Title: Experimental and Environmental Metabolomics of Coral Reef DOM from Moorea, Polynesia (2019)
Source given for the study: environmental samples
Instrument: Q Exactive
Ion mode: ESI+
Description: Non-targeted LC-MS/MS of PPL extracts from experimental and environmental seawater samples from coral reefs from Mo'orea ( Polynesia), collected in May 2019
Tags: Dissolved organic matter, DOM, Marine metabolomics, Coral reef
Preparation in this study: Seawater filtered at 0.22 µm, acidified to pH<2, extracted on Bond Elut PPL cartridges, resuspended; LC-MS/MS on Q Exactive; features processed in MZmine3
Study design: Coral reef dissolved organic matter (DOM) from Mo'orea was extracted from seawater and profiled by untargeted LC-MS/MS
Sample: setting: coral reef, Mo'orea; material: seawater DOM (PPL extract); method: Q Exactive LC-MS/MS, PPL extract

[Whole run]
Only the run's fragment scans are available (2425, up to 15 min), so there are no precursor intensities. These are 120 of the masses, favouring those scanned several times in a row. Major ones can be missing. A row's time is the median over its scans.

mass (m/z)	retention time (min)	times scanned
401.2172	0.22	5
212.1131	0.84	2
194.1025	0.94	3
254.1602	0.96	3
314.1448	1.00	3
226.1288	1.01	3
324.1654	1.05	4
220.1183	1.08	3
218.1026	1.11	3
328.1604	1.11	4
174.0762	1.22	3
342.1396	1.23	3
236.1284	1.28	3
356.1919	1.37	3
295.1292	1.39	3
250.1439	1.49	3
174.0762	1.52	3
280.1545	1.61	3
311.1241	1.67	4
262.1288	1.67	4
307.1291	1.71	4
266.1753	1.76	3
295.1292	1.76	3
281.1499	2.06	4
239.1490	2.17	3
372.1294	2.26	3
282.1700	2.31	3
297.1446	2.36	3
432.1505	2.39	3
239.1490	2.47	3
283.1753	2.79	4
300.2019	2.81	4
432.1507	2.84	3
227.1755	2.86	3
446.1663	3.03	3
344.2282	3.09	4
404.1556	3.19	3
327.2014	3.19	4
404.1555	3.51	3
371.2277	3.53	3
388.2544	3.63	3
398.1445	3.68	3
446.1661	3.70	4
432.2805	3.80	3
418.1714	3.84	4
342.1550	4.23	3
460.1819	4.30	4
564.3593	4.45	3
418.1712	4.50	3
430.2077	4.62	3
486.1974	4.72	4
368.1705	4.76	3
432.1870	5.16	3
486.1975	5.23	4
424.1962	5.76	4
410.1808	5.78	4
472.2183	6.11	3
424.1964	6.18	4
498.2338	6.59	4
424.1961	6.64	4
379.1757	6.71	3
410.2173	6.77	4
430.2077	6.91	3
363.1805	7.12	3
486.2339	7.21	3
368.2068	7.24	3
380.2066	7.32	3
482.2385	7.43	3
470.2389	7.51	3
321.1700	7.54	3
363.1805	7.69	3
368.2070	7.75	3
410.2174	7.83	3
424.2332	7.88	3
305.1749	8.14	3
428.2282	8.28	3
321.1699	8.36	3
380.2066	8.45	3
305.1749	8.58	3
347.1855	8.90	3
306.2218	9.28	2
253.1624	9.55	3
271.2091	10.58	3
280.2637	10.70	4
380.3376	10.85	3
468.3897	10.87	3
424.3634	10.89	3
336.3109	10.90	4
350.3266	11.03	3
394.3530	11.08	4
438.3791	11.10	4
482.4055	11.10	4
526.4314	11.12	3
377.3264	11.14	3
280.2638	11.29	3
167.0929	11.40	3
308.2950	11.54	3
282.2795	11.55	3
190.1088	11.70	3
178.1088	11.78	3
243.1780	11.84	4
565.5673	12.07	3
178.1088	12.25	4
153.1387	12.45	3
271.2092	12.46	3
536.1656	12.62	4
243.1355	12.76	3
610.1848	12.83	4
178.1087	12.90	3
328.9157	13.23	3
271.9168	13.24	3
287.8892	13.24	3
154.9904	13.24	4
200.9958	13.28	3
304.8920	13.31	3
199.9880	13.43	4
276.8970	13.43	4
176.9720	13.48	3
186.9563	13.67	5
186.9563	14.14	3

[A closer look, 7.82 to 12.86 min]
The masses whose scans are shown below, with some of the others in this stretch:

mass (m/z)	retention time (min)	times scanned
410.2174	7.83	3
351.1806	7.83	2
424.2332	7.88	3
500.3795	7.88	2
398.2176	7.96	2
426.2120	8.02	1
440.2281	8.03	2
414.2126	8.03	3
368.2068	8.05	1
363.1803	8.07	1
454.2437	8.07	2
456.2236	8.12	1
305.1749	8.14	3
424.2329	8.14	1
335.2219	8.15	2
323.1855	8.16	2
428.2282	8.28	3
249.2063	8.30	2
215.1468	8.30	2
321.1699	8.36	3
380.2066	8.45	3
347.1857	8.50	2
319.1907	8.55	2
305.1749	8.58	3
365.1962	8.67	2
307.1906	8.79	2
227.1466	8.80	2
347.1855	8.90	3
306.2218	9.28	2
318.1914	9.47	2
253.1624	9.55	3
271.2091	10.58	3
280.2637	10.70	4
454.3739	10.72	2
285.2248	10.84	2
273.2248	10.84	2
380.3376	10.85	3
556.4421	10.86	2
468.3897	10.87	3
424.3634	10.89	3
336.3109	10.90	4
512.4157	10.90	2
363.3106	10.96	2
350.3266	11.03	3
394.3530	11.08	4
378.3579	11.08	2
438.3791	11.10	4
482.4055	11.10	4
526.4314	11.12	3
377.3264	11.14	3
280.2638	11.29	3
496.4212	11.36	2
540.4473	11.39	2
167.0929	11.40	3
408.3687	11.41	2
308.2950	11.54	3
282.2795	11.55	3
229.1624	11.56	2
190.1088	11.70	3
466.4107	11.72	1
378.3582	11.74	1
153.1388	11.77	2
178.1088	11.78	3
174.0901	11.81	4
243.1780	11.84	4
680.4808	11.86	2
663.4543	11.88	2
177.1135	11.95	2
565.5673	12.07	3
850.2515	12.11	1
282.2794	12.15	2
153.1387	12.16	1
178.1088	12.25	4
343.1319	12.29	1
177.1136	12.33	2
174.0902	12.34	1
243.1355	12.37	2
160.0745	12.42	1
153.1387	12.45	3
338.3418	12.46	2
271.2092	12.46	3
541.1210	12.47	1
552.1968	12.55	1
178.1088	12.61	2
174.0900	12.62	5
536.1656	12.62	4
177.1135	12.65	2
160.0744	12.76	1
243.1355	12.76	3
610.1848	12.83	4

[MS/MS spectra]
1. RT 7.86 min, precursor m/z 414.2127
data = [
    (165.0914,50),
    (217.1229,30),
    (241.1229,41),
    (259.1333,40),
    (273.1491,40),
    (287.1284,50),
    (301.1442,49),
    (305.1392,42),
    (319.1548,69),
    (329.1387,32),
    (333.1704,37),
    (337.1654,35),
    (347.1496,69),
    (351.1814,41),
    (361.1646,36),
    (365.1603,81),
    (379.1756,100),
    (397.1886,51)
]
Likely formula C20H28O8 ([M+NH4]+, ion C20H32NO8+).
Annotated peaks: m/z 379.1756 C20H27O7+ | m/z 365.1603 C19H25O7+ | m/z 361.1646 C20H25O6+ | m/z 351.1814 C19H27O6+ | m/z 347.1496 C19H23O6+ | m/z 337.1654 C18H25O6+ | m/z 333.1704 C19H25O5+ | m/z 329.1387 C19H21O5+ | m/z 319.1548 C18H23O5+ | m/z 305.1392 C17H21O5+ | m/z 301.1442 C18H21O4+ | m/z 287.1284 C17H19O4+ | m/z 273.1491 C17H21O3+ | m/z 217.1229 C14H17O2+ | m/z 165.0914 C10H13O2+

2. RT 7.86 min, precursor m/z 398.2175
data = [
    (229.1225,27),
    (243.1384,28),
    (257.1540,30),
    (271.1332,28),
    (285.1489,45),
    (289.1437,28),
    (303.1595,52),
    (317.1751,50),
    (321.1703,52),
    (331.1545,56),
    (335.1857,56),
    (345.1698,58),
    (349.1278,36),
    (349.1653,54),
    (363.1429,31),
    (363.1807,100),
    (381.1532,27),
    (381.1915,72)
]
Likely formula C20H28O7 ([M+NH4]+, ion C20H32NO7+).
Annotated peaks: m/z 381.1915 C20H29O7+ | m/z 363.1807 C20H27O6+ | m/z 349.1653 C19H25O6+ | m/z 345.1698 C20H25O5+ | m/z 335.1857 C19H27O5+ | m/z 331.1545 C19H23O5+ | m/z 321.1703 C18H25O5+ | m/z 317.1751 C19H25O4+ | m/z 303.1595 C18H23O4+ | m/z 289.1437 C17H21O4+ | m/z 285.1489 C18H21O3+ | m/z 271.1332 C17H19O3+ | m/z 257.1540 C17H21O2+

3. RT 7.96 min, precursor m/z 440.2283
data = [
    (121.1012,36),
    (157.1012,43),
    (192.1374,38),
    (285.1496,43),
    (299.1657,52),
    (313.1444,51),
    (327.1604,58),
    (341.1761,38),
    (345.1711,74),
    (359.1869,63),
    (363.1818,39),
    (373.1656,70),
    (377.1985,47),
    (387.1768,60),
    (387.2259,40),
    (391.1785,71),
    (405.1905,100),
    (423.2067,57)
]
Ion formula C22H34NO8+; adduct and structure open.
Annotated peaks: m/z 405.1905 C22H29O7+ | m/z 387.2259 C19H33NO7+• | m/z 373.1656 C21H25O6+ | m/z 363.1818 C20H27O6+ | m/z 359.1869 C21H27O5+ | m/z 345.1711 C20H25O5+ | m/z 341.1761 C21H25O4+ | m/z 327.1604 C20H23O4+ | m/z 313.1444 C19H21O4+ | m/z 157.1012 C12H13+ | m/z 121.1012 C9H13+

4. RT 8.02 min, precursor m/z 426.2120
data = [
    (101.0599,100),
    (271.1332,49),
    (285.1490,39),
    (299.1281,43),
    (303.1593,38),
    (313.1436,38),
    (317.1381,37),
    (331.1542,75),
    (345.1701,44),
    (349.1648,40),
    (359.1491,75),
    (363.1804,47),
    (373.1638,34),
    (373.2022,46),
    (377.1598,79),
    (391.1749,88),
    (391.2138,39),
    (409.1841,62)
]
Likely formula C21H28O8 ([M+NH4]+, ion C21H32NO8+).
Annotated peaks: m/z 391.1749 C21H27O7+ | m/z 377.1598 C20H25O7+ | m/z 373.1638 C21H25O6+ | m/z 363.1804 C20H27O6+ | m/z 359.1491 C20H23O6+ | m/z 349.1648 C19H25O6+ | m/z 345.1701 C20H25O5+ | m/z 331.1542 C19H23O5+ | m/z 317.1381 C18H21O5+ | m/z 313.1436 C19H21O4+ | m/z 303.1593 C18H23O4+ | m/z 299.1281 C18H19O4+ | m/z 285.1490 C18H21O3+ | m/z 101.0599 C5H9O2+

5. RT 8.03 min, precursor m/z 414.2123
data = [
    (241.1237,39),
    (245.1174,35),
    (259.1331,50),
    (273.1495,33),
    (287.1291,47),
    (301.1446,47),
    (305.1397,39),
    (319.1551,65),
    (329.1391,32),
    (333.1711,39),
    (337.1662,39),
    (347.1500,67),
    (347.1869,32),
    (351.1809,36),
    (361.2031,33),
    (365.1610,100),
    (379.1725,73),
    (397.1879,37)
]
Ion formula C20H32NO8+; adduct and structure open.
Annotated peaks: m/z 365.1610 C19H25O7+ | m/z 351.1809 C19H27O6+ | m/z 347.1500 C19H23O6+ | m/z 337.1662 C18H25O6+ | m/z 333.1711 C19H25O5+ | m/z 329.1391 C19H21O5+ | m/z 319.1551 C18H23O5+ | m/z 305.1397 C17H21O5+ | m/z 301.1446 C18H21O4+ | m/z 287.1291 C17H19O4+ | m/z 273.1495 C17H21O3+

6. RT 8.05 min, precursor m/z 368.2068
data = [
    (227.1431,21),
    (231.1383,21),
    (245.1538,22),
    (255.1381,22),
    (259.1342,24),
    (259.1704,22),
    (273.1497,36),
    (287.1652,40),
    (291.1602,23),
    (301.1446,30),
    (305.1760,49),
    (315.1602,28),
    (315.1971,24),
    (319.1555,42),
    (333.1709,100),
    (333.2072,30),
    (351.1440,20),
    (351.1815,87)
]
Likely formula C19H26O6 ([M+NH4]+, ion C19H30NO6+).
Annotated peaks: m/z 351.1815 C19H27O6+ | m/z 333.1709 C19H25O5+ | m/z 319.1555 C18H23O5+ | m/z 315.1602 C19H23O4+ | m/z 305.1760 C18H25O4+ | m/z 301.1446 C18H21O4+ | m/z 291.1602 C17H23O4+ | m/z 287.1652 C18H23O3+ | m/z 273.1497 C17H21O3+ | m/z 259.1704 C17H23O2+ | m/z 255.1381 C17H19O2+ | m/z 245.1538 C16H21O2+ | m/z 231.1383 C15H19O2+ | m/z 227.1431 C16H19O+

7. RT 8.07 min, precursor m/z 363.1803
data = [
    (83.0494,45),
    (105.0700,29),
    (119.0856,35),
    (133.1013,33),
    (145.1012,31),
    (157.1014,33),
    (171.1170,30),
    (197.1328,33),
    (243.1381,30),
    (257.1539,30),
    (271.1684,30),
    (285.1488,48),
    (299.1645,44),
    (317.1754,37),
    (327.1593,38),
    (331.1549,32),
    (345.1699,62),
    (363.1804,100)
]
Ion formula C20H27O6+; adduct and structure open.
Annotated peaks: m/z 363.1804 C20H27O6+ precursor | m/z 345.1699 C20H25O5+ | m/z 331.1549 C19H23O5+ | m/z 327.1593 C20H23O4+ | m/z 317.1754 C19H25O4+ | m/z 299.1645 C19H23O3+ | m/z 285.1488 C18H21O3+ | m/z 257.1539 C17H21O2+ | m/z 243.1381 C16H19O2+ | m/z 197.1328 C15H17+ | m/z 171.1170 C13H15+ | m/z 157.1014 C12H13+ | m/z 145.1012 C11H13+ | m/z 133.1013 C10H13+ | m/z 119.0856 C9H11+ | m/z 105.0700 C8H9+ | m/z 83.0494 C5H7O+

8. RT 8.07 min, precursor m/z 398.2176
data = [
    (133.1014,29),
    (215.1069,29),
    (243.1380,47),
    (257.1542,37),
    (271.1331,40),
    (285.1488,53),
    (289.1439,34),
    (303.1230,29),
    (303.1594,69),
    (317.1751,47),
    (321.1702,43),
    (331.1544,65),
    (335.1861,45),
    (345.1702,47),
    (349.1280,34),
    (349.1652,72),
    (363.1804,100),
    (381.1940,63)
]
Likely formula C20H28O7 ([M+NH4]+, ion C20H32NO7+).
Annotated peaks: m/z 363.1804 C20H27O6+ | m/z 349.1652 C19H25O6+ | m/z 345.1702 C20H25O5+ | m/z 335.1861 C19H27O5+ | m/z 331.1544 C19H23O5+ | m/z 321.1702 C18H25O5+ | m/z 317.1751 C19H25O4+ | m/z 303.1594 C18H23O4+ | m/z 303.1230 C17H19O5+ | m/z 289.1439 C17H21O4+ | m/z 285.1488 C18H21O3+ | m/z 271.1331 C17H19O3+ | m/z 257.1542 C17H21O2+ | m/z 215.1069 C14H15O2+ | m/z 133.1014 C10H13+

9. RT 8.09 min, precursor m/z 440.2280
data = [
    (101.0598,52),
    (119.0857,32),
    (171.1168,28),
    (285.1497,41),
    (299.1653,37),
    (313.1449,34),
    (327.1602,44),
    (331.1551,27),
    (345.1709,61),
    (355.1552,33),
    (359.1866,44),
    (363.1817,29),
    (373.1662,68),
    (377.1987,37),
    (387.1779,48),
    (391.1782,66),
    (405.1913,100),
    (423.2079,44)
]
Ion formula C22H34NO8+; adduct and structure open.
Annotated peaks: m/z 405.1913 C22H29O7+ | m/z 373.1662 C21H25O6+ | m/z 363.1817 C20H27O6+ | m/z 359.1866 C21H27O5+ | m/z 355.1552 C21H23O5+ | m/z 345.1709 C20H25O5+ | m/z 331.1551 C19H23O5+ | m/z 327.1602 C20H23O4+ | m/z 313.1449 C19H21O4+ | m/z 299.1653 C19H23O3+ | m/z 171.1168 C13H15+ | m/z 119.0857 C9H11+ | m/z 101.0598 C5H9O2+

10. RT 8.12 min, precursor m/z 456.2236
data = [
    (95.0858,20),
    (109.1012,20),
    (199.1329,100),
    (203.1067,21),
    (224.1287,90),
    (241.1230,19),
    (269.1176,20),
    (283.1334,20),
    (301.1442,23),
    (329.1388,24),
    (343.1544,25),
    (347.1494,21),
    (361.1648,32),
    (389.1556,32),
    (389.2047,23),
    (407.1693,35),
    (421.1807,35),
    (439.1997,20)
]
Ion formula C22H34NO9+; adduct and structure open.
Annotated peaks: m/z 407.1693 C21H27O8+ | m/z 389.2047 C18H31NO8+• | m/z 361.1648 C20H25O6+ | m/z 347.1494 C19H23O6+ | m/z 343.1544 C20H23O5+ | m/z 329.1388 C19H21O5+ | m/z 241.1230 C16H17O2+ | m/z 224.1287 C12H18NO3+ | m/z 203.1067 C13H15O2+ | m/z 199.1329 C11H19O3+ | m/z 109.1012 C8H13+ | m/z 95.0858 C7H11+

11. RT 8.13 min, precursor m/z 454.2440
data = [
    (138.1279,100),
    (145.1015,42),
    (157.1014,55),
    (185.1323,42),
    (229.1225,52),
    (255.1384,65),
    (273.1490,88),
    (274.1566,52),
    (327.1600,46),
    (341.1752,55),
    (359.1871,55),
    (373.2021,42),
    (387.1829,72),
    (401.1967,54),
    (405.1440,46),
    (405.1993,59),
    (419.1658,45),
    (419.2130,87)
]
Ion formula C23H36NO8+; adduct and structure open.
Annotated peaks: m/z 401.1967 C23H29O6+ | m/z 373.2021 C22H29O5+ | m/z 341.1752 C21H25O4+ | m/z 327.1600 C20H23O4+ | m/z 274.1566 C17H22O3+• | m/z 273.1490 C17H21O3+ | m/z 229.1225 C15H17O2+ | m/z 185.1323 C14H17+ | m/z 157.1014 C12H13+ | m/z 145.1015 C11H13+

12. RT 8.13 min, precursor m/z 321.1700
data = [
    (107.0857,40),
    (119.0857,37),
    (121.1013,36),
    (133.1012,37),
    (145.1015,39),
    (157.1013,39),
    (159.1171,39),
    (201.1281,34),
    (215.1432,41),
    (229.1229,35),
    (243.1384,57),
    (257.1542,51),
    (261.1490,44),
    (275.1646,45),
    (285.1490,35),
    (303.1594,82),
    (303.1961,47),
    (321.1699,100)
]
Ion formula C18H25O5+; adduct and structure open.
Annotated peaks: m/z 321.1699 C18H25O5+ precursor | m/z 303.1594 C18H23O4+ | m/z 285.1490 C18H21O3+ | m/z 275.1646 C17H23O3+ | m/z 261.1490 C16H21O3+ | m/z 257.1542 C17H21O2+ | m/z 243.1384 C16H19O2+ | m/z 229.1229 C15H17O2+ | m/z 215.1432 C15H19O+ | m/z 201.1281 C14H17O+ | m/z 159.1171 C12H15+ | m/z 157.1013 C12H13+ | m/z 145.1015 C11H13+ | m/z 133.1012 C10H13+ | m/z 121.1013 C9H13+ | m/z 119.0857 C9H11+ | m/z 107.0857 C8H11+

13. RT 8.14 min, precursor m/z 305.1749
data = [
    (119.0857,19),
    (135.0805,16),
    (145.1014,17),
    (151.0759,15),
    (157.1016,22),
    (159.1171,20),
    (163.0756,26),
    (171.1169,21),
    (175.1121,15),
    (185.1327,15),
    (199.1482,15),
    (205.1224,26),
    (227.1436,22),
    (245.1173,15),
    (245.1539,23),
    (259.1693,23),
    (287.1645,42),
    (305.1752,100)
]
Ion formula C18H25O4+; adduct and structure open.
Annotated peaks: m/z 305.1752 C18H25O4+ precursor | m/z 287.1645 C18H23O3+ | m/z 259.1693 C17H23O2+ | m/z 245.1539 C16H21O2+ | m/z 245.1173 C15H17O3+ | m/z 227.1436 C16H19O+ | m/z 205.1224 C13H17O2+ | m/z 199.1482 C15H19+ | m/z 185.1327 C14H17+ | m/z 175.1121 C12H15O+ | m/z 171.1169 C13H15+ | m/z 163.0756 C10H11O2+ | m/z 159.1171 C12H15+ | m/z 157.1016 C12H13+ | m/z 151.0759 C9H11O2+ | m/z 145.1014 C11H13+ | m/z 135.0805 C9H11O+ | m/z 119.0857 C9H11+

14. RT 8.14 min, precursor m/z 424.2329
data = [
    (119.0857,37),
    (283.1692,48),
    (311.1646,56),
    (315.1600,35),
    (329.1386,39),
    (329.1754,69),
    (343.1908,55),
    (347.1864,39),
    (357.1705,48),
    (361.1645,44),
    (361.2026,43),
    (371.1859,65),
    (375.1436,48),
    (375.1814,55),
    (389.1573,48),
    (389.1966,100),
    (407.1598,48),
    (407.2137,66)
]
Likely formula C22H30O7 ([M+NH4]+, ion C22H34NO7+).
Annotated peaks: m/z 389.1966 C22H29O6+ | m/z 375.1814 C21H27O6+ | m/z 371.1859 C22H27O5+ | m/z 361.2026 C21H29O5+ | m/z 361.1645 C20H25O6+ | m/z 357.1705 C21H25O5+ | m/z 347.1864 C20H27O5+ | m/z 343.1908 C21H27O4+ | m/z 329.1754 C20H25O4+ | m/z 329.1386 C19H21O5+ | m/z 315.1600 C19H23O4+ | m/z 311.1646 C20H23O3+ | m/z 283.1692 C19H23O2+ | m/z 119.0857 C9H11+

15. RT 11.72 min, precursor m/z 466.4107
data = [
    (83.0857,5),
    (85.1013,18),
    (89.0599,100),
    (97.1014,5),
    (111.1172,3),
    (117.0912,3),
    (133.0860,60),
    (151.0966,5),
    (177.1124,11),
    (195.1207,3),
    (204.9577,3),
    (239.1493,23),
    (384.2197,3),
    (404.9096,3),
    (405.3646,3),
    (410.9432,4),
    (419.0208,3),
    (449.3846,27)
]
Tentatively CCCCCCCCCCCCCCCOCCOCCOCCOCCOCCO or a related isomer (C25H52O6, [M+NH4]+). Class: Organooxygen compounds.
Annotated peaks: m/z 449.3846 C25H53O6+ | m/z 239.1493 C10H23O6+ | m/z 151.0966 C6H15O4+ | m/z 97.1014 C7H13+ | m/z 85.1013 C6H13+ | m/z 83.0857 C6H11+

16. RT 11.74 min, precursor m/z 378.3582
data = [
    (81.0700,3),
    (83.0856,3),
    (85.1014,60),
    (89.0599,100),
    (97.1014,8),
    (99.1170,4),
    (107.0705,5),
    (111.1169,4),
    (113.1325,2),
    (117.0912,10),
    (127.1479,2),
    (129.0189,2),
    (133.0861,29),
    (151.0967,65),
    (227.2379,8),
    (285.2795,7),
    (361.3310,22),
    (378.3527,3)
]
Tentatively 2-[2-(2-pentadecoxyethoxy)ethoxy]ethanol, CCCCCCCCCCCCCCCOCCOCCOCCO or a related isomer (C21H44O4, [M+NH4]+). Class: Organooxygen compounds.
Annotated peaks: m/z 361.3310 C21H45O4+ | m/z 285.2795 C18H37O2+ | m/z 151.0967 C6H15O4+ | m/z 117.0912 C6H13O2+ | m/z 111.1169 C8H15+ | m/z 107.0705 C4H11O3+ | m/z 99.1170 C7H15+ | m/z 97.1014 C7H13+ | m/z 85.1014 C6H13+

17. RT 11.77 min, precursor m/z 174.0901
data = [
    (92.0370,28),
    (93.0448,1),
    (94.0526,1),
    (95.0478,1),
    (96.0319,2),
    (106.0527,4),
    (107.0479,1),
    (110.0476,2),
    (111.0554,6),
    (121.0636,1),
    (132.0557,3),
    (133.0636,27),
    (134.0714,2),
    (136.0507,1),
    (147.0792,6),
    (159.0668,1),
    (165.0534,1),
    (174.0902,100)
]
Losses from the precursor: HCN to 147.0792. Low-mass fragments fit 134.0714 C7H8N3+, 132.0557 C7H6N3+.

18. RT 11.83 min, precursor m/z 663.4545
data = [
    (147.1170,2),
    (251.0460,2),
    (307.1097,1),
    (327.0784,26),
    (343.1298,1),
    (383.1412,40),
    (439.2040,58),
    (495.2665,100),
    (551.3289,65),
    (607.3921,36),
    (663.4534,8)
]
Putatively Tris(2,4-di-tert-butylphenyl)phosphate (C42H63O4P, [M+H]+): CC(C)(C)c1ccc(OP(=O)(Oc2ccc(C(C)(C)C)cc2C(C)(C)C)Oc2ccc(C(C)(C)C)cc2C(C)(C)C)c(C(C)(C)C)c1. Class: Organic acids and derivatives > Organic phosphoric acids and derivatives.
Annotated peaks: m/z 663.4534 C42H64O4P+ precursor | m/z 607.3921 C38H56O4P+ | m/z 551.3289 C34H48O4P+ | m/z 495.2665 C30H40O4P+ | m/z 439.2040 C26H32O4P+ | m/z 383.1412 C22H24O4P+

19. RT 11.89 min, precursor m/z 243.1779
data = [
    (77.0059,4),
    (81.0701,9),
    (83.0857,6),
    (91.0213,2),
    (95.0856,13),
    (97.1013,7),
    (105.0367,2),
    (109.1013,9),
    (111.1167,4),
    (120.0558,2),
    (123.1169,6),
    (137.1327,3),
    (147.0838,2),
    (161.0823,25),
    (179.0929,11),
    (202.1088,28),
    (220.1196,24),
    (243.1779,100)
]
Tentative composition C14H27OS+. This scan alone may not settle the call.

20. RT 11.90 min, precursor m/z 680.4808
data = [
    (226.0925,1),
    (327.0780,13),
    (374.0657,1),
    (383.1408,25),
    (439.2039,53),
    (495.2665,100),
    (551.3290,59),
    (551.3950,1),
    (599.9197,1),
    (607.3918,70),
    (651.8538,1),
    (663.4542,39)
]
Elutes with scan 18, and together they fit one molecule, C42H63O4P, as [M+H]+ there and [M+NH4]+ here. [M+NH4]+ of C42H63O4P, probably Tris(2,4-di-tert-butylphenyl)phosphate, CC(C)(C)c1ccc(OP(=O)(Oc2ccc(C(C)(C)C)cc2C(C)(C)C)Oc2ccc(C(C)(C)C)cc2C(C)(C)C)c(C(C)(C)C)c1. Class: Organic phosphoric acids and derivatives.
Possible structures for C42H63O4P [M+NH4]+ (probability): Tris(2,4-di-tert-butylphenyl)phosphate, CC(C)(C)c1ccc(OP(=O)(Oc2ccc(C(C)(C)C)cc2C(C)(C)C)Oc2ccc(C(C)(C)C)cc2C(C)(C)C)c(C(C)(C)C)c1 0.84 | other 0.16
Annotated peaks: m/z 663.4542 C42H64O4P+ | m/z 607.3918 C38H56O4P+ | m/z 551.3290 C34H48O4P+ | m/z 495.2665 C30H40O4P+ | m/z 439.2039 C26H32O4P+ | m/z 383.1408 C22H24O4P+ | m/z 327.0780 C18H16O4P+

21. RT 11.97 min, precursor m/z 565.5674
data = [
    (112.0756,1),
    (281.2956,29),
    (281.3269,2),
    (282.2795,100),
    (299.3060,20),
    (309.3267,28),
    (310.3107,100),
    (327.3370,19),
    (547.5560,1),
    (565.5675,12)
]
Likely N-[2-(hexadecanoylamino)ethyl]octadecanamide, CCCCCCCCCCCCCCCCCC(=O)NCCNC(=O)CCCCCCCCCCCCCCC or a close isomer (C36H72N2O2, [M+H]+). Class: Fatty Acyls.
Annotated peaks: m/z 565.5675 C36H73N2O2+ precursor | m/z 327.3370 C20H43N2O+ | m/z 310.3107 C20H40NO+ | m/z 309.3267 C20H41N2+ | m/z 299.3060 C18H39N2O+ | m/z 282.2795 C18H36NO+ | m/z 281.2956 C18H37N2+

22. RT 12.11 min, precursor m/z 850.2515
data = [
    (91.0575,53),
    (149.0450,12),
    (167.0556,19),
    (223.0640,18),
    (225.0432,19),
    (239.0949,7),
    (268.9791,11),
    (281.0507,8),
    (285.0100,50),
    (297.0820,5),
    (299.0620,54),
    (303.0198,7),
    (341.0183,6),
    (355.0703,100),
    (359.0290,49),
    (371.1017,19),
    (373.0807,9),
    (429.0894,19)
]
Reads as siloxane background ion.

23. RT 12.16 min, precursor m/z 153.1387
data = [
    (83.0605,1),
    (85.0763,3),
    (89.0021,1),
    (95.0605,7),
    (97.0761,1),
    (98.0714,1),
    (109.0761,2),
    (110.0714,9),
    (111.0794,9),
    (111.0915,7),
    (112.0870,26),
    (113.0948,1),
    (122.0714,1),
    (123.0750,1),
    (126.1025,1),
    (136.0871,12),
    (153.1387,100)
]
Ion formula C9H17N2+; adduct and structure open. This scan alone may not settle the call.

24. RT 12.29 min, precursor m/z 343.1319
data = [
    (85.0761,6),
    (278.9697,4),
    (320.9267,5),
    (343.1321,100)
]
[M+H]+ of C18H19ClN4O, probably Clozapine N-oxide, C[N+]1([O-])CCN(C2=Nc3cc(Cl)ccc3Nc3ccccc32)CC1.

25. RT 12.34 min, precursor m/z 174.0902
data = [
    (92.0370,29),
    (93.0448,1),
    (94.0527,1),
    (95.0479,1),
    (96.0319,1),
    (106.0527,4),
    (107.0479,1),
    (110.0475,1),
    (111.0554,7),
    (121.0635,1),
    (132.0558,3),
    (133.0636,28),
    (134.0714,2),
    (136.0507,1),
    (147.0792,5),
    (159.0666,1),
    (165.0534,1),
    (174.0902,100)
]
Losses from the precursor: HCN to 147.0792. Low-mass fragments fit 134.0714 C7H8N3+, 132.0558 C7H6N3+.

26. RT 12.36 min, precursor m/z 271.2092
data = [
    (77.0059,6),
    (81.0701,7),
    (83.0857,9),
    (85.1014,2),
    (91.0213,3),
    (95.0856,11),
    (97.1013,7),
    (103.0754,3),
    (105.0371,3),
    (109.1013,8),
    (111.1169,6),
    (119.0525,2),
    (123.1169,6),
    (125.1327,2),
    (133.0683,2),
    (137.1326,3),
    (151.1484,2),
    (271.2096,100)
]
Likely formula C16H30OS ([M+H]+, ion C16H31OS+).
Annotated peaks: m/z 271.2096 C16H31OS+ precursor | m/z 151.1484 C11H19+ | m/z 137.1326 C10H17+ | m/z 133.0683 C6H13OS+ | m/z 125.1327 C9H17+ | m/z 123.1169 C9H15+ | m/z 119.0525 C5H11OS+ | m/z 111.1169 C8H15+ | m/z 109.1013 C8H13+ | m/z 105.0371 C4H9OS+ | m/z 97.1013 C7H13+ | m/z 95.0856 C7H11+ | m/z 91.0213 C3H7OS+ | m/z 85.1014 C6H13+ | m/z 83.0857 C6H11+ | m/z 81.0701 C6H9+ | m/z 77.0059 C2H5OS+

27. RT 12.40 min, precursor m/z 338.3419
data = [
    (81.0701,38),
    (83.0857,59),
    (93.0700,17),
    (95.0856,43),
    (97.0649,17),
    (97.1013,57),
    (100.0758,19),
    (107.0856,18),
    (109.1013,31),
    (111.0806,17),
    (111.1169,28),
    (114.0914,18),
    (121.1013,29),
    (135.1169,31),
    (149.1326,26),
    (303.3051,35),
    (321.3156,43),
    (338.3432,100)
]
Likely formula C22H43NO ([M+H]+, ion C22H44NO+). Class: Fatty Acyls.
Annotated peaks: m/z 338.3432 C22H44NO+ precursor | m/z 321.3156 C22H41O+ | m/z 303.3051 C22H39+ | m/z 149.1326 C11H17+ | m/z 135.1169 C10H15+ | m/z 121.1013 C9H13+ | m/z 114.0914 C6H12NO+ | m/z 111.1169 C8H15+ | m/z 111.0806 C7H11O+ | m/z 109.1013 C8H13+ | m/z 107.0856 C8H11+ | m/z 100.0758 C5H10NO+ | m/z 97.1013 C7H13+ | m/z 97.0649 C6H9O+ | m/z 95.0856 C7H11+ | m/z 93.0700 C7H9+ | m/z 83.0857 C6H11+ | m/z 81.0701 C6H9+

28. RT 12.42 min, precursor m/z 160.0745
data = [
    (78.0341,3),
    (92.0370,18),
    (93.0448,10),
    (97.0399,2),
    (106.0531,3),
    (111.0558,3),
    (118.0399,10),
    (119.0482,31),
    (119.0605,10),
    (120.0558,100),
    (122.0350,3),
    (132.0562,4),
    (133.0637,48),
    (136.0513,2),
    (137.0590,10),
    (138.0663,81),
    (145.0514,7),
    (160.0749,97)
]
Losses from the precursor: HCN to 133.0637. Low-mass fragments fit 145.0514 C7H5N4+, 120.0558 C6H6N3+, 119.0605 C7H7N2+, 118.0399 C6H4N3+, 93.0448 C5H5N2+.

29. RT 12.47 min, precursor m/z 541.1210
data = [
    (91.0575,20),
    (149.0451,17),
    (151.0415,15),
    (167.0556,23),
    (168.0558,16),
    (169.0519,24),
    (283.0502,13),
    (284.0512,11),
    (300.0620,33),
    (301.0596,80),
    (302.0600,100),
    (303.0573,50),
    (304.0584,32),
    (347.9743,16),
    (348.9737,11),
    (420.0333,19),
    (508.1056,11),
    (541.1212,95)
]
Low-mass fragments fit 168.0558 C10H6N3+.

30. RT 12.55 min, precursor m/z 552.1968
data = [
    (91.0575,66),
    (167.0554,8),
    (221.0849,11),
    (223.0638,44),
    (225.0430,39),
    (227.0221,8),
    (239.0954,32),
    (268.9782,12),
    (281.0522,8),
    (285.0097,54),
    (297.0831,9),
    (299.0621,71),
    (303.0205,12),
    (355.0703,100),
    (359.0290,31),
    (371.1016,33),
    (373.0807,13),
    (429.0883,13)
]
Reads as siloxane background ion.

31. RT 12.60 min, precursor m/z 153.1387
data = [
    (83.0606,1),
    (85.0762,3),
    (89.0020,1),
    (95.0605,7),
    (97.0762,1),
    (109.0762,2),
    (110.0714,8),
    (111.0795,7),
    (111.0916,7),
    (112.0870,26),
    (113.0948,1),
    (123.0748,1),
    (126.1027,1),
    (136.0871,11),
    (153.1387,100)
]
Tentative composition C9H17N2+. This spectrum alone may not be enough to confirm it.

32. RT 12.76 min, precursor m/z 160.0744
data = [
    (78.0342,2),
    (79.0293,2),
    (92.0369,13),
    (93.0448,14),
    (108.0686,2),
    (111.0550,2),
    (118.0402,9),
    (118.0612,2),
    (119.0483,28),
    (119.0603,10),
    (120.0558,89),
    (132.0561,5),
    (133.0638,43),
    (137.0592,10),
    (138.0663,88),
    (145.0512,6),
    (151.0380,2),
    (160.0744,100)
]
Losses from the precursor: HCN to 133.0638. Low-mass fragments fit 145.0512 C7H5N4+, 132.0561 C7H6N3+, 120.0558 C6H6N3+, 119.0603 C7H7N2+, 118.0402 C6H4N3+, 93.0448 C5H5N2+.

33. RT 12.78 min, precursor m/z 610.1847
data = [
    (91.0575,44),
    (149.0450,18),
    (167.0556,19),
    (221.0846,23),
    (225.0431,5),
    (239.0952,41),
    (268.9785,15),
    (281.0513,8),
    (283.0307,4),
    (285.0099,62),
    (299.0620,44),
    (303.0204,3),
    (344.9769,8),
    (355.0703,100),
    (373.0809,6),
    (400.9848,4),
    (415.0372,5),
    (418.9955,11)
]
Reads as siloxane background ion.

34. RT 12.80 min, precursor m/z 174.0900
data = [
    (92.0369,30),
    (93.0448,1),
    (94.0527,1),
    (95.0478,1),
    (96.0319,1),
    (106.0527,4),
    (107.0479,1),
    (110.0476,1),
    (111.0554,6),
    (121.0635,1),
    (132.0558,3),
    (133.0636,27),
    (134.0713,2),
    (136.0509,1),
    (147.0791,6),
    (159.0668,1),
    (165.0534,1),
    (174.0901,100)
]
Losses from the precursor: HCN to 147.0791. Low-mass fragments fit 134.0713 C7H8N3+, 132.0558 C7H6N3+.

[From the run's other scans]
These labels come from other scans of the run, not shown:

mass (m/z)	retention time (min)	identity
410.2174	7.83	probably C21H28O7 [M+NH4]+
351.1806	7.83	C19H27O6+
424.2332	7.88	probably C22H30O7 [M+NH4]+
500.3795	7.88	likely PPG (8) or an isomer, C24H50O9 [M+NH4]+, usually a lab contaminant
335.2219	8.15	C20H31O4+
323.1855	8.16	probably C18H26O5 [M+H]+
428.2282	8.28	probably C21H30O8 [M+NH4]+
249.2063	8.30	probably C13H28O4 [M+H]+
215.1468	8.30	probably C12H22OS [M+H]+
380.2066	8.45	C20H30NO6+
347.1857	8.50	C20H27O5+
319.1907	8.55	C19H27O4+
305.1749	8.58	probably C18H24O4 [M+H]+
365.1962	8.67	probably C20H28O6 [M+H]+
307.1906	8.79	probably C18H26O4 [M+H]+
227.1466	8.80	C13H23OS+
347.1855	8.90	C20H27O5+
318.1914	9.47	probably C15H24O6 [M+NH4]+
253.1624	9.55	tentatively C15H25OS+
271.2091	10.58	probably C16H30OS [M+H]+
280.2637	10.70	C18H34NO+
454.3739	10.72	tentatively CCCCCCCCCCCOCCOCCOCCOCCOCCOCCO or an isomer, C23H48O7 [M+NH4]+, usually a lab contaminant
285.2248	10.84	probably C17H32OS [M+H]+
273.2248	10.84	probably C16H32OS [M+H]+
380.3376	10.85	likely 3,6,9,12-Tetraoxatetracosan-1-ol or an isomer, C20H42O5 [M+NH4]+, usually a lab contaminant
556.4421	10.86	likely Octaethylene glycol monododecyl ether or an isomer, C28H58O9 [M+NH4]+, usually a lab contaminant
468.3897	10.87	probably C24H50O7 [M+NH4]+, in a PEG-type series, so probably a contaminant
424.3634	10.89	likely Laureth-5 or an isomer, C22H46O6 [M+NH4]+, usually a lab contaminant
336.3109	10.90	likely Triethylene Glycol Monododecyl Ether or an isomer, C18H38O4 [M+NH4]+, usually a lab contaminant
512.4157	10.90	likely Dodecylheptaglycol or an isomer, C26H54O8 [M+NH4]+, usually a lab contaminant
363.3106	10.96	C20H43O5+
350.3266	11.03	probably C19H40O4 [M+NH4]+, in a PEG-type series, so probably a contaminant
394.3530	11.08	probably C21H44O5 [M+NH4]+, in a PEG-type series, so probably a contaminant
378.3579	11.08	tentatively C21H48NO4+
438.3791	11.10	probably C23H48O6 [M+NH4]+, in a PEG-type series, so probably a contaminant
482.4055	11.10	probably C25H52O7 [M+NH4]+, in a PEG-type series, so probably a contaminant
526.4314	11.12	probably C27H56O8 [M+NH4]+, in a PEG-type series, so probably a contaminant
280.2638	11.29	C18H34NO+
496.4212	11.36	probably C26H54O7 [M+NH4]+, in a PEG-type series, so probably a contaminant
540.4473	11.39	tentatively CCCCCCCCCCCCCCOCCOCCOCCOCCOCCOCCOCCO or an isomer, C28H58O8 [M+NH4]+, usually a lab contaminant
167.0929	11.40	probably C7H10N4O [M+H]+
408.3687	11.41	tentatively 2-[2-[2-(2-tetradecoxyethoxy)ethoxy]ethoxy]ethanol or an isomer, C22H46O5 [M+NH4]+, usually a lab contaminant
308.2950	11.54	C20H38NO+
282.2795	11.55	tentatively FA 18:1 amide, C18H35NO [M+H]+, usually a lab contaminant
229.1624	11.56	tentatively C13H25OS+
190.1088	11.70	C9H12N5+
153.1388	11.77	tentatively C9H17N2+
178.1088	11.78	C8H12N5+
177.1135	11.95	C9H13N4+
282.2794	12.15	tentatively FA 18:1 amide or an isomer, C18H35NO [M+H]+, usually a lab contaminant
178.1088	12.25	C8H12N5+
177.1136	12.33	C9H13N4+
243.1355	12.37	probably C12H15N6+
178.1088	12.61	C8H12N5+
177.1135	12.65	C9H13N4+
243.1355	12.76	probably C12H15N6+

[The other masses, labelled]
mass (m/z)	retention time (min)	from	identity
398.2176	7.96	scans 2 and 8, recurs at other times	probably C20H28O7 [M+NH4]+ (perhaps background, or a peak's tail)
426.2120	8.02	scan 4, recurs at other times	probably C21H28O8 [M+NH4]+ (perhaps background, or a peak's tail)
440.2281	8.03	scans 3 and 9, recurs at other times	C22H34NO8+ (perhaps background, or a peak's tail)
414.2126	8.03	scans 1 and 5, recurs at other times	probably C20H28O8 [M+NH4]+ (perhaps background, or a peak's tail)
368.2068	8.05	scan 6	probably C19H26O6 [M+NH4]+
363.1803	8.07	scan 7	C20H27O6+
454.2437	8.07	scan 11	C23H36NO8+
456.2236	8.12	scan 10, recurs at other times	C22H34NO9+ (perhaps background, or a peak's tail)
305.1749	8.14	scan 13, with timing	probably [M+H-H2O]+ of the molecule that gives 323.1855 (C18H26O5)
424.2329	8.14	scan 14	probably C22H30O7 [M+NH4]+
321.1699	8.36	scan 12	C18H25O5+
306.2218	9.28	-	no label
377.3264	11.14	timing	probably [M+H]+ of the molecule that gives 394.3530 (C21H44O5), in a PEG-type series, so probably a contaminant
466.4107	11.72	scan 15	tentatively CCCCCCCCCCCCCCCOCCOCCOCCOCCOCCO or an isomer, C25H52O6 [M+NH4]+, usually a lab contaminant
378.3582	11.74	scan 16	tentatively 2-[2-(2-pentadecoxyethoxy)ethoxy]ethanol or an isomer, C21H44O4 [M+NH4]+, usually a lab contaminant
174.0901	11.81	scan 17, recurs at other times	no label (perhaps background, or a peak's tail)
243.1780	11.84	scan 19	tentatively C14H27OS+
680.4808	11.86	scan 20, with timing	probably [M+NH4]+ of the molecule that gives 663.4543 (putatively Tris(2,4-di-tert-butylphenyl)phosphate), usually a lab contaminant
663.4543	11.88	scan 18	putatively Tris(2,4-di-tert-butylphenyl)phosphate, C42H63O4P [M+H]+, usually a lab contaminant
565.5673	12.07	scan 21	likely N-[2-(hexadecanoylamino)ethyl]octadecanamide or an isomer, C36H72N2O2 [M+H]+, usually a lab contaminant
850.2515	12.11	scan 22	probably a siloxane background ion
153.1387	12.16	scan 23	probably C9H17N2+
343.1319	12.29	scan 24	likely Clozapine N-oxide, C18H19ClN4O [M+H]+
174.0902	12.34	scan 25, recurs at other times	no label (perhaps background, or a peak's tail)
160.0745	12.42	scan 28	no label
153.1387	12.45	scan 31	tentatively C9H17N2+
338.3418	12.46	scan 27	probably C22H43NO [M+H]+
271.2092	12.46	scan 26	probably C16H30OS [M+H]+
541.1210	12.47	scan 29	no label
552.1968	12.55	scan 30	probably a siloxane background ion
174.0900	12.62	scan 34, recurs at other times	no label (perhaps background, or a peak's tail)
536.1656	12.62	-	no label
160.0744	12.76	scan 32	no label
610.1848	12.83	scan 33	probably a siloxane background ion

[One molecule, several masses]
- At 8.16 min, 2 masses probably come from one molecule, C18H26O5: 323.1855 [M+H]+ and 305.1749 [M+H-H2O]+.
- At 11.08 min, 2 masses probably come from one molecule, C21H44O5, in a PEG-type series, so probably a contaminant: 394.3530 [M+NH4]+ and 377.3264 [M+H]+.
- At 11.88 min, 2 masses probably come from one molecule, putatively Tris(2,4-di-tert-butylphenyl)phosphate (C42H63O4P), usually a lab contaminant: 663.4543 [M+H]+ and 680.4808 [M+NH4]+.